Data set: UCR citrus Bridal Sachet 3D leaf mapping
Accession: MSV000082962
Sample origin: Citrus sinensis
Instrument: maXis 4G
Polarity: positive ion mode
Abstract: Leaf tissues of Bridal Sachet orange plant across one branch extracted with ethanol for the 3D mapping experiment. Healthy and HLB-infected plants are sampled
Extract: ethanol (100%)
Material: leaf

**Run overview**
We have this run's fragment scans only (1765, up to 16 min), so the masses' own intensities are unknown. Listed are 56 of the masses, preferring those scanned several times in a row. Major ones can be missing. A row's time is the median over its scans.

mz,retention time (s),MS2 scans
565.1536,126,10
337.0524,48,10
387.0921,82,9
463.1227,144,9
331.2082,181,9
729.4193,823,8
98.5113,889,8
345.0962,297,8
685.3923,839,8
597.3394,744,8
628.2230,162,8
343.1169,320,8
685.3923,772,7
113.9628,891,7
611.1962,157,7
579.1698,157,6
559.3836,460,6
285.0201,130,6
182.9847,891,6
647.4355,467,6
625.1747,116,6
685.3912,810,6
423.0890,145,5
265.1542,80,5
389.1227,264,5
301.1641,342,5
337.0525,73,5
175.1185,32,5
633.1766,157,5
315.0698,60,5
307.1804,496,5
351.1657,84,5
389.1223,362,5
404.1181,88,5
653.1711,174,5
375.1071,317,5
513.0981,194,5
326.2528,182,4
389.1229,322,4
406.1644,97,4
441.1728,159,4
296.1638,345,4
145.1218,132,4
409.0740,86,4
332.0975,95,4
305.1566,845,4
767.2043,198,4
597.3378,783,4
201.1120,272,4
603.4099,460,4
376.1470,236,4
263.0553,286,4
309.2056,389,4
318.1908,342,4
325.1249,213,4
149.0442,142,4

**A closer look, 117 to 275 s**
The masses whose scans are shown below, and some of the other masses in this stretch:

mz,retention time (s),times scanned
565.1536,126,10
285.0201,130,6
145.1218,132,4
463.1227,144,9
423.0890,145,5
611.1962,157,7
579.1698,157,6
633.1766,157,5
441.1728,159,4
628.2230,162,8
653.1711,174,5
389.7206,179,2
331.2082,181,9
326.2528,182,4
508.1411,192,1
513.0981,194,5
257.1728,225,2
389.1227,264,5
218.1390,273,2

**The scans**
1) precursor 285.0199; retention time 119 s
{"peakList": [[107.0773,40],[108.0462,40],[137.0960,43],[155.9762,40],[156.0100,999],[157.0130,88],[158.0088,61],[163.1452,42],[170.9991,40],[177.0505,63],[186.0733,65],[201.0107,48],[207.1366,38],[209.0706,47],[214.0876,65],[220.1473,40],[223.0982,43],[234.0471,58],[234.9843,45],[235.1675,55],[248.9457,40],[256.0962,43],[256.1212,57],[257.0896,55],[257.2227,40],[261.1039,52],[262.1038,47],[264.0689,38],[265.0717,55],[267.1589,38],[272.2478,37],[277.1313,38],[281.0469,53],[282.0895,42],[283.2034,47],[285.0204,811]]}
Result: Tentatively Sulfachloropyridazine, Nc1ccc(S(=O)(=O)Nc2ccc(Cl)nn2)cc1 (C10H9ClN4O2S, [M+H]+). Class: Benzene and substituted derivatives.
Candidates for C10H9ClN4O2S [M+H]+, with the chance of each:
  Sulfachloropyridazine, Nc1ccc(S(=O)(=O)Nc2ccc(Cl)nn2)cc1 (0.57)
  Sulfaclozine, Nc1ccc(S(=O)(=O)Nc2cncc(Cl)n2)cc1 (0.29)
  something else (0.14)
Assigned peaks:
  156.0100: C6H6NO2S+
  234.9843: C9H4ClN4S+
  285.0204: C10H10ClN4O2S+ precursor

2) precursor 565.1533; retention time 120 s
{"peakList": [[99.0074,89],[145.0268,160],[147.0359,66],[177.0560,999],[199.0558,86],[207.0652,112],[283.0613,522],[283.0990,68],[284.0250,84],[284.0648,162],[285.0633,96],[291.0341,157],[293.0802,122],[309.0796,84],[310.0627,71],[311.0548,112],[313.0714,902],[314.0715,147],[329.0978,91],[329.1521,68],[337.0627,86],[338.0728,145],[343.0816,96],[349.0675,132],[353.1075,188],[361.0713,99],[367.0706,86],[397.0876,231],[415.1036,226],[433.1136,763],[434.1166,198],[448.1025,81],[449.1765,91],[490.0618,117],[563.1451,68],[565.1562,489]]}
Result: Composition C26H29O14+; not identified further.
Assigned peaks:
  99.0074: C4H3O3+
  145.0268: C9H5O2+
  207.0652: C11H11O4+
  283.0613: C16H11O5+
  283.0990: C10H19O9+
  291.0341: C10H11O10+
  293.0802: C18H13O4+
  309.0796: C11H17O10+
  311.0548: C17H11O6+
  313.0714: C17H13O6+
  329.0978: C18H17O6+
  329.1521: C23H21O2+
  337.0627: C8H17O14+
  343.0816: C18H15O7+
  353.1075: C13H21O11+
  397.0876: C21H17O8+
  433.1136: C21H21O10+
  449.1765: C23H29O9+
  565.1562: C26H29O14+ precursor

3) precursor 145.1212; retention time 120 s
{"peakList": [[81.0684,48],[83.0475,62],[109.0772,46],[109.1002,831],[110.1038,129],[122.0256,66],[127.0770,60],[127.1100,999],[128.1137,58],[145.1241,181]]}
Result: Likely formula C8H16O2 ([M+H]+, ion C8H17O2+).
Candidates for C8H16O2 [M+H]+, with the chance of each:
  Tetrahydro-2,5-dimethyl-2H-pyranmethanol, CC1CCC(C)(CO)OC1 (0.13)
  something else (0.87)
Assigned peaks:
  81.0684: C6H9+
  83.0475: C5H7O+
  109.1002: C8H13+ (2 H2O lost)
  127.1100: C8H15O+ (H2O lost)

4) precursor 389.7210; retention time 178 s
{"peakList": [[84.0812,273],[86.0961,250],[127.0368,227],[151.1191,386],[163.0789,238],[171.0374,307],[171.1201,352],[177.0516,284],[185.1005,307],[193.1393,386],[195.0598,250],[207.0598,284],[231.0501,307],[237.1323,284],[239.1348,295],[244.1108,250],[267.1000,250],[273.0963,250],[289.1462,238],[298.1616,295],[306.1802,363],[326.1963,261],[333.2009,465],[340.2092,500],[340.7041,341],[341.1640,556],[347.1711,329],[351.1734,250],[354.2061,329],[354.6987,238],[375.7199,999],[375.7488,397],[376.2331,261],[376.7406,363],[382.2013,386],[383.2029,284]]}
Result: Small ions: 86.0961 C5H12N+, 84.0812 C5H10N+.

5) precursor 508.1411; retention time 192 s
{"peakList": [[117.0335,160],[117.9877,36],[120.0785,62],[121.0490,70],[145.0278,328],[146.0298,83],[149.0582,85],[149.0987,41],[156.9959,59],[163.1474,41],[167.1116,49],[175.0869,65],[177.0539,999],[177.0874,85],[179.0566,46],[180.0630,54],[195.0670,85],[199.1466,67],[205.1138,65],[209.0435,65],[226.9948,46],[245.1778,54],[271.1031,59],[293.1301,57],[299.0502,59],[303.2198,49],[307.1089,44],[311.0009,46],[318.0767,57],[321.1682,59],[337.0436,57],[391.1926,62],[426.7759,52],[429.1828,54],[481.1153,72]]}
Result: Ion formula probably C23H26NO12+. A better scan would help confirm this.
Assigned peaks:
  117.0335: C8H5O+
  121.0490: C4H9O4+
  145.0278: C9H5O2+
  149.0582: C9H9O2+
  163.1474: C12H19+
  177.0539: C10H9O3+
  199.1466: C15H19+
  209.0435: C10H9O5+
  271.1031: C9H19O9+
  311.0009: C12H7O10+

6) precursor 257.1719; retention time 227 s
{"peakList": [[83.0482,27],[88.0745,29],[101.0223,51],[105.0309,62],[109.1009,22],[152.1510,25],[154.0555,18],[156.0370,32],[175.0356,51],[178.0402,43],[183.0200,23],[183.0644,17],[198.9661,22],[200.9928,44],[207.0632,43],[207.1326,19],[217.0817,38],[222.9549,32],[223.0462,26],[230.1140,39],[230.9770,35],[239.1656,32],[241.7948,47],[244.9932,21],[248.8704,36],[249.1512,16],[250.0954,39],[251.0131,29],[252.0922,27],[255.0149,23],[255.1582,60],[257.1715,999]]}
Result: Small ions: 109.1009 C8H13+.

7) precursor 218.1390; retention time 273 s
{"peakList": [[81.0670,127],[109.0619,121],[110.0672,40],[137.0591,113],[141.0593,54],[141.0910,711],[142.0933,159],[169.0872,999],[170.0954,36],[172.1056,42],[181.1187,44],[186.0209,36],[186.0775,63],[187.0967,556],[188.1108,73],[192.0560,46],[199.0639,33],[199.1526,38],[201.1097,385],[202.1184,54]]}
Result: Composition C10H20NO4+; not identified further. Another ion of the same compound would help confirm this.
Assigned peaks:
  137.0591: C8H9O2+
  141.0910: C8H13O2+ (C2H7NO2 lost)
  187.0967: C9H15O4+ (CH5N lost)
  201.1097: C10H17O4+ (NH3 lost)

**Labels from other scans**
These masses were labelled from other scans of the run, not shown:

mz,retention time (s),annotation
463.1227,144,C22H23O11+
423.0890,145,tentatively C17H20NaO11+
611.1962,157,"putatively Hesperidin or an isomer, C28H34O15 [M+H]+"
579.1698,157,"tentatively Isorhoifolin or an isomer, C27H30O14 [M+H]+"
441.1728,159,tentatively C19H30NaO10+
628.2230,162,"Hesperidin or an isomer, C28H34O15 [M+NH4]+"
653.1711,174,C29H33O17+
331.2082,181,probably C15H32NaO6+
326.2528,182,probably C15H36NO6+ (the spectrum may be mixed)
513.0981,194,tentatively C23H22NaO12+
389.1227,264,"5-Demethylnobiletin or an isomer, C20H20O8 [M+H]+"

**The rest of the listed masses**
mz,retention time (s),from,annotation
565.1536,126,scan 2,C26H29O14+
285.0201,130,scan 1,"tentatively Sulfachloropyridazine, C10H9ClN4O2S [M+H]+, often an added standard"
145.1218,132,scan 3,probably C8H16O2 [M+H]+
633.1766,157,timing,probably [M+Na]+ of the molecule that gives 611.1962 (putatively Hesperidin or an isomer)
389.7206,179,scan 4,unlabelled
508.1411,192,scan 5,tentatively C23H26NO12+
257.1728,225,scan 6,unlabelled
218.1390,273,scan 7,probably C10H20NO4+

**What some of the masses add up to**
- At 157 s, 2 masses probably come from one molecule, putatively Hesperidin or an isomer (C28H34O15): 611.1962 [M+H]+ and 633.1766 [M+Na]+.